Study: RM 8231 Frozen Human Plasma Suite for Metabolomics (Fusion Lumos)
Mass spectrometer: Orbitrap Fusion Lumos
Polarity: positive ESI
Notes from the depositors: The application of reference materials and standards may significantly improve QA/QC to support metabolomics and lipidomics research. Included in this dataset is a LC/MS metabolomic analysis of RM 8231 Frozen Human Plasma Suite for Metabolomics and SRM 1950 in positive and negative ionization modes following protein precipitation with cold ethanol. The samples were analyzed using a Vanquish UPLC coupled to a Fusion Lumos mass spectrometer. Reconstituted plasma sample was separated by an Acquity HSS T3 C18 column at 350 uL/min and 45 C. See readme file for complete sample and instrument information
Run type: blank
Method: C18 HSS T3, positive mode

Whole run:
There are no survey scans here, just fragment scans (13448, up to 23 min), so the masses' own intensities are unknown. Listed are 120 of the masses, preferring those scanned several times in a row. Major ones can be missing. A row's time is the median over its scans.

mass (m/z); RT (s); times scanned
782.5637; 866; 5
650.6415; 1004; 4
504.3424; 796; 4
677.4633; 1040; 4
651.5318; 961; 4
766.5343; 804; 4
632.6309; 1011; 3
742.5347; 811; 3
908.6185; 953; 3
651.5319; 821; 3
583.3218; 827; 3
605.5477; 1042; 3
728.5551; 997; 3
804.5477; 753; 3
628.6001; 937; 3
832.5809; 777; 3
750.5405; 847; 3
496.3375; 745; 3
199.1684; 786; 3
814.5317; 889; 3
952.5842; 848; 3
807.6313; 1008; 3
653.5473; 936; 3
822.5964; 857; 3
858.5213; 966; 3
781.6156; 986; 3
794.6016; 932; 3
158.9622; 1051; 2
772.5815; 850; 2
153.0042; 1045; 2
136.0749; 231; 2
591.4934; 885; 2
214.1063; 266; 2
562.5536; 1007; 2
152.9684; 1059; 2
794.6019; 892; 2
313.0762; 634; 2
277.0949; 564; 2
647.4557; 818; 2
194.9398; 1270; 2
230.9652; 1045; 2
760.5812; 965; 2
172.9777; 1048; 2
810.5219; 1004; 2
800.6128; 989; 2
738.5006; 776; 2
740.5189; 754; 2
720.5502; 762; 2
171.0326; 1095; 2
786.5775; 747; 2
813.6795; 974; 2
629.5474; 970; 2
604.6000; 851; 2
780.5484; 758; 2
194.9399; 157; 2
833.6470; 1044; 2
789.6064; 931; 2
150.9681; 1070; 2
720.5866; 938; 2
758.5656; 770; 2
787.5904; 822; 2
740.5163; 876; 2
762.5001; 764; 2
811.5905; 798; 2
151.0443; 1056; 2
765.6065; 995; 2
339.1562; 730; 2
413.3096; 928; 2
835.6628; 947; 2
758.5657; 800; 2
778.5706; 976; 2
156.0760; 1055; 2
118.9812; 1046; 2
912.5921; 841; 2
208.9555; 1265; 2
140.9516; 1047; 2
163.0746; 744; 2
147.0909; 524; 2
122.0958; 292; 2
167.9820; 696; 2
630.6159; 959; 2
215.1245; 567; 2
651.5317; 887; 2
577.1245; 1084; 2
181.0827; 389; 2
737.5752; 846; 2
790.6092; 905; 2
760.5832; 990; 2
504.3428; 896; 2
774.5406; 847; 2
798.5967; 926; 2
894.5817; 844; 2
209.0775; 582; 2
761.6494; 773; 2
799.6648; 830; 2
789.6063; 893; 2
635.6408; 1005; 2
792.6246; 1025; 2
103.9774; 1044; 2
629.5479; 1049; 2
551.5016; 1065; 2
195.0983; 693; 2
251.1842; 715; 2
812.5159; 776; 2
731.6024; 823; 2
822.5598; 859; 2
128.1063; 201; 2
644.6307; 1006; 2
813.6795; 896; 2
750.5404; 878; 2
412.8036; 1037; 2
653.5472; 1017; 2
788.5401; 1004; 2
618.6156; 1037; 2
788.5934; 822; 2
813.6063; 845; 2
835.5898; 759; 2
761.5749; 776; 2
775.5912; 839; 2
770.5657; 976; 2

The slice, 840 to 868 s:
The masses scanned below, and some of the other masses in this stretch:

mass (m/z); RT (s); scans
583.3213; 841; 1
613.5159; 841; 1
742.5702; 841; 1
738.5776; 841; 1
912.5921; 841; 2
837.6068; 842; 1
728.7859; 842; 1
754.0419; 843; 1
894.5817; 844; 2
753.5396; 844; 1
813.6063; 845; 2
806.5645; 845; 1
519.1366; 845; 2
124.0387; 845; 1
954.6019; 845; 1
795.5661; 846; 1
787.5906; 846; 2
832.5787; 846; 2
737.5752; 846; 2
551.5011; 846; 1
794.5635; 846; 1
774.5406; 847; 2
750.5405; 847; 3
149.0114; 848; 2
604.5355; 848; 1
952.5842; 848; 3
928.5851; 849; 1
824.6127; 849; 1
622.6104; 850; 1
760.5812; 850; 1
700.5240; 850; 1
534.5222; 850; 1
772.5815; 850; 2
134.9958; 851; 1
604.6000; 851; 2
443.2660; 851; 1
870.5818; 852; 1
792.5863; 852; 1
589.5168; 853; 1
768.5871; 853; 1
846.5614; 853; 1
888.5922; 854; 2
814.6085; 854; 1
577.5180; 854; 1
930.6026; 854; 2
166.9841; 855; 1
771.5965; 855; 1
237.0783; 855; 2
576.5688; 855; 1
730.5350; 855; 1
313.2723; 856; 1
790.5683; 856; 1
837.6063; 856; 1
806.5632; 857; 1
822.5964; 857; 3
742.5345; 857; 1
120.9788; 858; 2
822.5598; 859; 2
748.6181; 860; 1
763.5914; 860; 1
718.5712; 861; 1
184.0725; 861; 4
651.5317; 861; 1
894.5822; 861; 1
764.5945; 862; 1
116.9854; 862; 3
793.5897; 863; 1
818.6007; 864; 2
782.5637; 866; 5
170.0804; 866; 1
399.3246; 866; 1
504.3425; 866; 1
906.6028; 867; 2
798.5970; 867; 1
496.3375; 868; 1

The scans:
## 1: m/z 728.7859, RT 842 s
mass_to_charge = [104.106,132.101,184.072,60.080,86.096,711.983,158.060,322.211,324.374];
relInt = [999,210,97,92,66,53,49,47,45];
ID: Small ions: 132.101 C6H14NO2+, 104.106 C5H14NO+, 86.096 C5H12N+, 60.080 C3H10N+. Formula: undetermined. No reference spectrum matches.

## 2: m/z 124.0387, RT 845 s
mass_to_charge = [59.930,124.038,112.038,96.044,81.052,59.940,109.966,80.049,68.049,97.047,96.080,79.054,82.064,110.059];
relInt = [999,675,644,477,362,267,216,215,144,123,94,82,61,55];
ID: Likely formula C6H5NO2 ([M+H]+, ion C6H6NO2+).

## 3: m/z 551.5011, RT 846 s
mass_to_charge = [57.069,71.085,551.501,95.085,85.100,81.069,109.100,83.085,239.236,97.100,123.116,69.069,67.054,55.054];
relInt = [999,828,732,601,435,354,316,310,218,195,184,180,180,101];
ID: Ion formula probably C35H67O4+.
Peaks:
55.054: C4H7+
57.069: C4H9+
67.054: C5H7+
69.069: C5H9+
71.085: C5H11+
81.069: C6H9+
83.085: C6H11+
85.100: C6H13+
95.085: C7H11+
97.100: C7H13+
109.100: C8H13+
123.116: C9H15+
239.236: C16H31O+
551.501: C35H67O4+ (precursor)

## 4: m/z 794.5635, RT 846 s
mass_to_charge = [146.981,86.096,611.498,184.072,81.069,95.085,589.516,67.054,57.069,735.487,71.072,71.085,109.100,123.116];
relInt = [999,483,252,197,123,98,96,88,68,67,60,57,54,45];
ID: Likely formula C43H82NO8P ([M+Na]+, ion C43H82NNaO8P+). Likely class: Glycerophospholipids.
Peaks:
57.069: C4H9+
67.054: C5H7+
71.085: C5H11+
81.069: C6H9+
86.096: C5H12N+
95.085: C7H11+
109.100: C8H13+
123.116: C9H15+
146.981: C2H5NaO4P+
589.516: C38H69O4+
735.487: C40H73NaO8P+ (C3H9N lost)

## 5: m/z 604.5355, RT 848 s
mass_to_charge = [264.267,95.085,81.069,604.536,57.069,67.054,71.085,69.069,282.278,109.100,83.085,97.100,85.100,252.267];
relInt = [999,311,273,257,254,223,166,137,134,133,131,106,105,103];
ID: Small ions: 109.100 C8H13+, 97.100 C7H13+, 95.085 C7H11+, 85.100 C6H13+, 83.085 C6H11+, 81.069 C6H9+, 71.085 C5H11+, 69.069 C5H9+, 67.054 C5H7+, 57.069 C4H9+. Formula: undetermined. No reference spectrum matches.

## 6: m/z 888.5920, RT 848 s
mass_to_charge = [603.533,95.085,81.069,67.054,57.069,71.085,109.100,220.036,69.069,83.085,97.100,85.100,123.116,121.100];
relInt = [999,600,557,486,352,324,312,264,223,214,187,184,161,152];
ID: Ion formula probably C47H87NO12P+.
Peaks:
57.069: C4H9+
67.054: C5H7+
69.069: C5H9+
71.085: C5H11+
81.069: C6H9+
83.085: C6H11+
85.100: C6H13+
95.085: C7H11+
97.100: C7H13+
109.100: C8H13+
121.100: C9H13+
123.116: C9H15+
220.036: C7H11NO5P+
603.533: C39H71O4+

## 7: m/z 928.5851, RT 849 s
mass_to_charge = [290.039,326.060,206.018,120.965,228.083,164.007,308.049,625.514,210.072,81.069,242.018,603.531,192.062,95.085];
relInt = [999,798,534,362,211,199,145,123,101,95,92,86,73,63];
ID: Tentatively CCCCCCCCC=CCCCCCCCC(=O)OCC(COP(=O)(O)OCCNCC1(O)OCC(O)C(O)C1O)OC(=O)CCCCCCCC=CCCCCCCCC or a related isomer (C47H88NO13P, [M+Na]+). Likely class: Glycerophospholipids.
Structure candidates for C47H88NO13P [M+Na]+, most likely first:
CCCCCCCCC=CCCCCCCCC(=O)OCC(COP(=O)(O)OCCNCC1(O)OCC(O)C(O)C1O)OC(=O)CCCCCCCC=CCCCCCCCC 0.21
none of these 0.79
Peaks:
81.069: C6H9+
95.085: C7H11+
164.007: C2H8NNaO4P+
192.062: C8H11NNaO3+
206.018: C4H10NNaO5P+
210.072: C8H13NNaO4+
228.083: C8H15NNaO5+
308.049: C8H16NNaO8P+
603.531: C39H71O4+

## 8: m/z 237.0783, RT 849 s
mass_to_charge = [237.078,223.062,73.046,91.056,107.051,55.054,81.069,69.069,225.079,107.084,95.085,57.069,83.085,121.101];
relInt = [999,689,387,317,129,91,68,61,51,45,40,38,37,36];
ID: Likely siloxane background ion.

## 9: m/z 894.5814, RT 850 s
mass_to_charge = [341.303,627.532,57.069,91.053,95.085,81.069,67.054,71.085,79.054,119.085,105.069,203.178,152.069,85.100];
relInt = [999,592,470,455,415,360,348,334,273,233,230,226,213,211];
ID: Small ions: 152.069 C8H10NO2+, 119.085 C9H11+, 105.069 C8H9+, 95.085 C7H11+, 91.053 C7H7+, 85.100 C6H13+, 81.069 C6H9+, 79.054 C6H7+, 71.085 C5H11+, 67.054 C5H7+, 57.069 C4H9+. Formula: undetermined. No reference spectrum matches.

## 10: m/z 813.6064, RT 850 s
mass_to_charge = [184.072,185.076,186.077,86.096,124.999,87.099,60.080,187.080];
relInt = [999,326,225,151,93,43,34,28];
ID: Ion formula probably C45H86N2O8P+. This ion alone may not settle the call.
Peaks:
86.096: C5H12N+
124.999: C2H6O4P+
184.072: C5H15NO4P+

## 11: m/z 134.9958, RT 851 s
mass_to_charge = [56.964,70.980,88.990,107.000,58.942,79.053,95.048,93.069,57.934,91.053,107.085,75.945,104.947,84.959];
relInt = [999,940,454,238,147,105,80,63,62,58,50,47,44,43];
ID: Reads as calcium adduct ion (CaC2H7O4+).

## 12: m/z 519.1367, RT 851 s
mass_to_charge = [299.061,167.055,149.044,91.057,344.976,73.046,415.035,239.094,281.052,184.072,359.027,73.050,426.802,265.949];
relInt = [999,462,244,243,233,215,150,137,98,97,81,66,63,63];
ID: Likely siloxane background ion.

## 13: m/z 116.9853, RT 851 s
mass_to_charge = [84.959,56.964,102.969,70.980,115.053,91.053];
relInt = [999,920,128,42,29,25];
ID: Likely inorganic or metal-containing ion.

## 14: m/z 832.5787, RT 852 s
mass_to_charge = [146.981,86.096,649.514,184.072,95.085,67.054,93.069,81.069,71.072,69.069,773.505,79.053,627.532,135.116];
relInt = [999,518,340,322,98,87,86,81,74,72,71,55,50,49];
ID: Likely formula C46H84NO8P ([M+Na]+, ion C46H84NNaO8P+). Likely class: Glycerophospholipids.
Peaks:
67.054: C5H7+
69.069: C5H9+
79.053: C6H7+
81.069: C6H9+
86.096: C5H12N+
93.069: C7H9+
95.085: C7H11+
135.116: C10H15+
146.981: C2H5NaO4P+
773.505: C43H75NaO8P+ (C3H9N lost)

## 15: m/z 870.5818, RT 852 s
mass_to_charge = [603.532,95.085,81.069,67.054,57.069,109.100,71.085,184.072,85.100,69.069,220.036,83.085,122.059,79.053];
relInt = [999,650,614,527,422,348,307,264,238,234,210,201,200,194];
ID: Ion formula probably C47H85NO11P+. This ion alone may not settle the call.
Peaks:
57.069: C4H9+
67.054: C5H7+
69.069: C5H9+
71.085: C5H11+
79.053: C6H7+
81.069: C6H9+
83.085: C6H11+
85.100: C6H13+
95.085: C7H11+
109.100: C8H13+
122.059: C7H8NO+
184.072: C5H15NO4P+
220.036: C7H11NO5P+

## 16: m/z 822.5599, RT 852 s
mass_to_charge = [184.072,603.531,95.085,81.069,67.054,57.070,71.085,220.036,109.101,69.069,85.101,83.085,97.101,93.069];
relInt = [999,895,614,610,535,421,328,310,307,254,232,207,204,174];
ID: Ion formula probably C44H82NNaO9P+. This ion alone may not settle the call.
Peaks:
57.070: C4H9+
67.054: C5H7+
69.069: C5H9+
71.085: C5H11+
81.069: C6H9+
83.085: C6H11+
85.101: C6H13+
93.069: C7H9+
95.085: C7H11+
97.101: C7H13+
109.101: C8H13+
603.531: C39H71O4+

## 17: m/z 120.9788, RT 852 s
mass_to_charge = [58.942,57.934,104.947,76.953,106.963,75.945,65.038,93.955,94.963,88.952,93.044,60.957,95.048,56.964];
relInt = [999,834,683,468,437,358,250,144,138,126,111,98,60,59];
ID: Likely inorganic or metal-containing ion.

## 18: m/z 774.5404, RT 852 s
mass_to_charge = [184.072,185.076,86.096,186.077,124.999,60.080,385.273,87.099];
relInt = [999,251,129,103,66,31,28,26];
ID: Composition C45H77NO7P+; not identified further. Likely class: Glycerophospholipids. A better scan would help confirm this.
Peaks:
86.096: C5H12N+
124.999: C2H6O4P+
184.072: C5H15NO4P+

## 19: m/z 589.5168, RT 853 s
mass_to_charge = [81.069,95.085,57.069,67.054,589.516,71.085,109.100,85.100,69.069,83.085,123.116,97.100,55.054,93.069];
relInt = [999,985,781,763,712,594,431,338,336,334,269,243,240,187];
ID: Likely formula C38H70O5 ([M+H-H2O]+, ion C38H69O4+). Likely class: Glycerolipids.
Peaks:
55.054: C4H7+
57.069: C4H9+
67.054: C5H7+
69.069: C5H9+
71.085: C5H11+
81.069: C6H9+
83.085: C6H11+
85.100: C6H13+
93.069: C7H9+
95.085: C7H11+
97.100: C7H13+
109.100: C8H13+
123.116: C9H15+
589.516: C38H69O4+ (precursor)

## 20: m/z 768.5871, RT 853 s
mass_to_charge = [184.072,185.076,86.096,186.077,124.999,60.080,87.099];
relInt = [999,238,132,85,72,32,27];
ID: Level 3: PC O-36:4 | C44H82NO7P | [M+H]+. Sum composition; the individual chains are not resolved.
Peaks:
86.096: C5H12N+
124.999: C2H6O4P+
184.072: C5H15NO4P+

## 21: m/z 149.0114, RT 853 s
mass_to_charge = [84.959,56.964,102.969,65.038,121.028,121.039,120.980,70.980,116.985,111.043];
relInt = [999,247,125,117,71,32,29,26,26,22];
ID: Reads as calcium adduct ion (CaC3H9O4+). A better scan would help confirm this.

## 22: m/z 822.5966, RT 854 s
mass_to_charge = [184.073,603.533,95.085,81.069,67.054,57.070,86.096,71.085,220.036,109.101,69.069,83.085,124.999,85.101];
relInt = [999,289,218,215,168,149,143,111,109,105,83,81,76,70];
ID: Ion formula probably C47H85NO8P+.
Peaks:
57.070: C4H9+
67.054: C5H7+
69.069: C5H9+
71.085: C5H11+
81.069: C6H9+
83.085: C6H11+
85.101: C6H13+
86.096: C5H12N+
95.085: C7H11+
109.101: C8H13+
124.999: C2H6O4P+
184.073: C5H15NO4P+
220.036: C7H11NO5P+

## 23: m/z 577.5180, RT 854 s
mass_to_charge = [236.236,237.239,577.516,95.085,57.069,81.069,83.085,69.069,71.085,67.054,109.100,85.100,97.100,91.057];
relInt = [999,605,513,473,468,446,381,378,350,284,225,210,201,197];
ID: Ion formula probably C37H69O4+. Likely class: Glycerolipids.
Peaks:
57.069: C4H9+
67.054: C5H7+
69.069: C5H9+
71.085: C5H11+
81.069: C6H9+
83.085: C6H11+
85.100: C6H13+
95.085: C7H11+
97.100: C7H13+
109.100: C8H13+
577.516: C37H69O4+ (precursor)

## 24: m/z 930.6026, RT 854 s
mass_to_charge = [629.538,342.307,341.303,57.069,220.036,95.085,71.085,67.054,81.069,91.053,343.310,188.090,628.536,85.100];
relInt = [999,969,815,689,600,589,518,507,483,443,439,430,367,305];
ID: Likely formula C49H88NO13P ([M+H]+, ion C49H89NO13P+). Likely class: Glycerophospholipids.
Structure candidates for C49H88NO13P [M+H]+, most likely first:
CCCCCC=CCC=CCC=CCC=CCCCC(=O)OC(COC(=O)CCCCCCCCCCCCCCCCC)COP(=O)(O)OCCNCC1(O)OCC(O)C(O)C1O 0.13
none of these 0.87
Peaks:
57.069: C4H9+
67.054: C5H7+
71.085: C5H11+
81.069: C6H9+
85.100: C6H13+
91.053: C7H7+
95.085: C7H11+
188.090: C8H14NO4+
220.036: C7H11NO5P+
341.303: C21H41O3+
628.536: C37H75NO4P+

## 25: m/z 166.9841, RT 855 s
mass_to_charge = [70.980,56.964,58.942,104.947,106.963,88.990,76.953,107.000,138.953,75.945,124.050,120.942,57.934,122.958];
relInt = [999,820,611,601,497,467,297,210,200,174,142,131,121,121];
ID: Likely inorganic or metal-containing ion.

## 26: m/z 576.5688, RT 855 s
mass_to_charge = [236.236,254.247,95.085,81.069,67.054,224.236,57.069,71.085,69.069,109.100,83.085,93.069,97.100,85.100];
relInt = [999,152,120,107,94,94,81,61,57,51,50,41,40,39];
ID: Likely formula C38H75NO3 ([M+H-H2O]+, ion C38H74NO2+).
Peaks:
57.069: C4H9+
67.054: C5H7+
69.069: C5H9+
71.085: C5H11+
81.069: C6H9+
83.085: C6H11+
93.069: C7H9+
95.085: C7H11+
109.100: C8H13+
224.236: C15H30N+
236.236: C16H30N+
254.247: C16H32NO+

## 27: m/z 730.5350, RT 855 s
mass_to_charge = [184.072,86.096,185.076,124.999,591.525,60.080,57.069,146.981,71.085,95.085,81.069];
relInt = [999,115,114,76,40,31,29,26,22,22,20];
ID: Likely formula C40H76NO8P ([M+H]+, ion C40H77NO8P+). Likely class: Glycerophospholipids.
Peaks:
86.096: C5H12N+
124.999: C2H6O4P+
184.072: C5H15NO4P+

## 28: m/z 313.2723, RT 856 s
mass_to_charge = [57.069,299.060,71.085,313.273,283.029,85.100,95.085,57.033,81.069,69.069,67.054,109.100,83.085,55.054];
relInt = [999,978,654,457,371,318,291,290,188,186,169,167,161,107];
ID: Composition C19H37O3+; not identified further. Likely class: Glycerolipids. Possibly formed in the source.
Peaks:
55.054: C4H7+
57.033: C3H5O+
57.069: C4H9+
67.054: C5H7+
69.069: C5H9+
71.085: C5H11+
81.069: C6H9+
83.085: C6H11+
85.100: C6H13+
95.085: C7H11+
109.100: C8H13+
313.273: C19H37O3+ (precursor)

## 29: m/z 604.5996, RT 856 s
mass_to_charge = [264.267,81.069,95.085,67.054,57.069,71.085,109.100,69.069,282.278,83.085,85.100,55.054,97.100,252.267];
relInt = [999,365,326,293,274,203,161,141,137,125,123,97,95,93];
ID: Cer 18:1;O2/22:0, C40H79NO3, [M+H-H2O]+; ceramide by its class-specific fragments.
Peaks:
55.054: C4H7+
57.069: C4H9+
67.054: C5H7+
69.069: C5H9+
71.085: C5H11+
81.069: C6H9+
83.085: C6H11+
85.100: C6H13+
95.085: C7H11+
97.100: C7H13+
109.100: C8H13+
252.267: C17H34N+
264.267: C18H34N+
282.278: C18H36NO+

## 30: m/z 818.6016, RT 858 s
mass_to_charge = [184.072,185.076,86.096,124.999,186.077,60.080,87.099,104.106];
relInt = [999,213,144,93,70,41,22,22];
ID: ether phosphatidylcholine; PC O-40:7; C48H84NO7P; [M+H]+.
Peaks:
60.080: C3H10N+
86.096: C5H12N+
124.999: C2H6O4P+
184.072: C5H15NO4P+

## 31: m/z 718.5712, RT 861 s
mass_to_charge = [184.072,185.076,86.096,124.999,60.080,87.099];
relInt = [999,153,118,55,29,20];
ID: ether phosphatidylcholine; PC O-32:1; C40H80NO7P; [M+H]+.
Peaks:
86.096: C5H12N+
124.999: C2H6O4P+
184.072: C5H15NO4P+

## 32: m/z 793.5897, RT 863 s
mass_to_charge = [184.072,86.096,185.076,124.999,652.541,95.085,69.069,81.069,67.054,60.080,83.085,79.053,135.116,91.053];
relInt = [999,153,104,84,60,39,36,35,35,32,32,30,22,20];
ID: Probably PC O-38:6, C46H82NO7P, as [M+H]+. The selected precursor is its M+1 isotope peak.

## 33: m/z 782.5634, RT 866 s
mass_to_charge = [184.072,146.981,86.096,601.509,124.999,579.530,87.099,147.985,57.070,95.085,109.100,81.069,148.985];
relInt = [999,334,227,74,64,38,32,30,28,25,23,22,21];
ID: Composition C42H82NNaO8P+; not identified further. Likely class: Glycerophospholipids.
Peaks:
86.096: C5H12N+
146.981: C2H5NaO4P+

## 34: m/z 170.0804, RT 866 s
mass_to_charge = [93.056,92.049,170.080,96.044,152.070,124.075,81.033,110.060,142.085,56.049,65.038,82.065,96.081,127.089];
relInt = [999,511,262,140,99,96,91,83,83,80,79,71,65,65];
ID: Composition C8H12NO3+; not identified further.
Peaks:
56.049: C3H6N+
65.038: C5H5+
81.033: C5H5O+ (C3H7NO2 lost)
82.065: C5H8N+ (C3H4O3 lost)
92.049: C6H6N+ (C2H6O3 lost)
93.056: C6H7N+•
96.044: C5H6NO+ (C3H6O2 lost)
96.081: C6H10N+ (C2H2O3 lost)
110.060: C6H8NO+ (C2H4O2 lost)
124.075: C7H10NO+ (CH2O2 lost)
142.085: C7H12NO2+ (CO lost)
170.080: C8H12NO3+ (precursor)

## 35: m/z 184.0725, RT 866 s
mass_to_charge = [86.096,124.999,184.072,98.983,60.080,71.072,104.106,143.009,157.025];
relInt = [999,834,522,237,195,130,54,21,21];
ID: Composition C5H15NO4P+; not identified further. Possibly formed in the source.
Peaks:
60.080: C3H10N+
86.096: C5H12N+ (H3PO4 lost)
98.983: H4O4P+ (C5H11N lost)
104.106: C5H14NO+ (HPO3 lost)
124.999: C2H6O4P+ (C3H9N lost)
184.072: C5H15NO4P+ (precursor)

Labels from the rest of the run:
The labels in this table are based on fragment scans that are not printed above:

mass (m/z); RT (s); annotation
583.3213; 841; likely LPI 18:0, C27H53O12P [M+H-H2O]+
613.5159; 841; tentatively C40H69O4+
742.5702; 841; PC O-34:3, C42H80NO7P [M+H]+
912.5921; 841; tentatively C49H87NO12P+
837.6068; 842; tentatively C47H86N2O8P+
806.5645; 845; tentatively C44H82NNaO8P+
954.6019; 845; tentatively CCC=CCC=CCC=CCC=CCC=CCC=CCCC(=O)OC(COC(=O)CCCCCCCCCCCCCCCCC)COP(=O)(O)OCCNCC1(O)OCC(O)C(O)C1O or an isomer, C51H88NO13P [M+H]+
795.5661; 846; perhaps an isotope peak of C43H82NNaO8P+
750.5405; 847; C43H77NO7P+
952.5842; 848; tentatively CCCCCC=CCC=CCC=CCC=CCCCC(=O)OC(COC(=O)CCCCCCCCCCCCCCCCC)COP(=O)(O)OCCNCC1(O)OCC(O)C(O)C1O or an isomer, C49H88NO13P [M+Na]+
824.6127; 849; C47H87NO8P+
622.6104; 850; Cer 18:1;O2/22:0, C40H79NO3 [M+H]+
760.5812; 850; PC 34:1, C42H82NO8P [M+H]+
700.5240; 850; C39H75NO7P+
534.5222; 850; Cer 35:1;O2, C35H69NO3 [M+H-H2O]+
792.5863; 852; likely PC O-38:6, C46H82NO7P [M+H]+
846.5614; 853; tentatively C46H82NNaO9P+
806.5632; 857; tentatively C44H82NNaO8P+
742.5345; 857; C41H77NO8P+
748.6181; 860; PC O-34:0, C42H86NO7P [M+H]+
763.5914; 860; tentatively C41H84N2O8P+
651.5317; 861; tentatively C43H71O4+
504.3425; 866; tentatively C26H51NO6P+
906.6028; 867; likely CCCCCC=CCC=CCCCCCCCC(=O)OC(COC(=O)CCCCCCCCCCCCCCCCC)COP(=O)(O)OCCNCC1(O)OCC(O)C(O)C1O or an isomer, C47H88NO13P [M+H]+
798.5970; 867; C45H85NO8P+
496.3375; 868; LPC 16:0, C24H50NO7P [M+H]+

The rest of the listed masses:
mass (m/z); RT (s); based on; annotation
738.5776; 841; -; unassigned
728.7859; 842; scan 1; unassigned
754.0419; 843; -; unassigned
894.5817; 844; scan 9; unassigned
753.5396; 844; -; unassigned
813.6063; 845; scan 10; tentatively C45H86N2O8P+
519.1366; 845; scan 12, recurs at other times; probably a siloxane background ion (perhaps background, or a peak's tail)
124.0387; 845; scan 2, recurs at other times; probably C6H5NO2 [M+H]+ (perhaps background, or a peak's tail)
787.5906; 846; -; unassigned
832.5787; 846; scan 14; probably C46H84NO8P [M+Na]+
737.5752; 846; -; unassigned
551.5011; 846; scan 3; tentatively C35H67O4+
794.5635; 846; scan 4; probably C43H82NO8P [M+Na]+
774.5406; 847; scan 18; probably C45H77NO7P+
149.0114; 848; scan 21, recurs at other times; probably a calcium adduct ion (perhaps background, or a peak's tail)
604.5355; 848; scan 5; unassigned
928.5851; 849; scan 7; tentatively CCCCCCCCC=CCCCCCCCC(=O)OCC(COP(=O)(O)OCCNCC1(O)OCC(O)C(O)C1O)OC(=O)CCCCCCCC=CCCCCCCCC or an isomer, C47H88NO13P [M+Na]+
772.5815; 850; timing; probably [M+H]+ of the molecule that gives 794.5635 (C43H82NO8P)
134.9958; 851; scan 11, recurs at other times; probably a calcium adduct ion (perhaps background, or a peak's tail)
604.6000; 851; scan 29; Cer 18:1;O2/22:0, C40H79NO3 [M+H-H2O]+
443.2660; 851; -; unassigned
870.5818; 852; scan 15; tentatively C47H85NO11P+
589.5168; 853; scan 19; probably C38H70O5 [M+H-H2O]+
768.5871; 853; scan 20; PC O-36:4, C44H82NO7P [M+H]+
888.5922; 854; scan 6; tentatively C47H87NO12P+
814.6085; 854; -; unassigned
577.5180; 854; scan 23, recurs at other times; tentatively C37H69O4+ (perhaps background, or a peak's tail)
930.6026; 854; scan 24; probably C49H88NO13P [M+H]+
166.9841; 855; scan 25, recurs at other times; probably an inorganic or metal-containing ion (perhaps background, or a peak's tail)
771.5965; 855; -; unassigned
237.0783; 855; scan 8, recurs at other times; probably a siloxane background ion (perhaps background, or a peak's tail)
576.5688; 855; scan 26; probably C38H75NO3 [M+H-H2O]+
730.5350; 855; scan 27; probably C40H76NO8P [M+H]+
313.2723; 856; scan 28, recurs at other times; C19H37O3+ (perhaps background, or a peak's tail)
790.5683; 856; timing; probably [M+Na]+ of the molecule that gives 768.5871 (PC O-36:4)
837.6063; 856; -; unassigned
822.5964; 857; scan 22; tentatively C47H85NO8P+
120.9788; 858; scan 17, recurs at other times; probably an inorganic or metal-containing ion (perhaps background, or a peak's tail)
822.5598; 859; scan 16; tentatively C44H82NNaO9P+
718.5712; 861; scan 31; PC O-32:1, C40H80NO7P [M+H]+
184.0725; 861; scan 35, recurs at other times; C5H15NO4P+ (perhaps background, or a peak's tail)
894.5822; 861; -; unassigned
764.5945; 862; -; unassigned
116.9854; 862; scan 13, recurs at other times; probably an inorganic or metal-containing ion (perhaps background, or a peak's tail)
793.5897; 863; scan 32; perhaps an isotope peak of C46H83NO7P+
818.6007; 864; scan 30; PC O-40:7, C48H84NO7P [M+H]+
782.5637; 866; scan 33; C42H82NNaO8P+
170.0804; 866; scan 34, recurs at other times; C8H12NO3+ (perhaps background, or a peak's tail)
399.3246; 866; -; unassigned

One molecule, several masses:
- At 846 s, 2 masses probably come from one molecule, C43H82NO8P: 794.5635 [M+Na]+ and 772.5815 [M+H]+.
- At 853 s, 2 masses probably come from one molecule, PC O-36:4 (C44H82NO7P): 768.5871 [M+H]+ and 790.5683 [M+Na]+.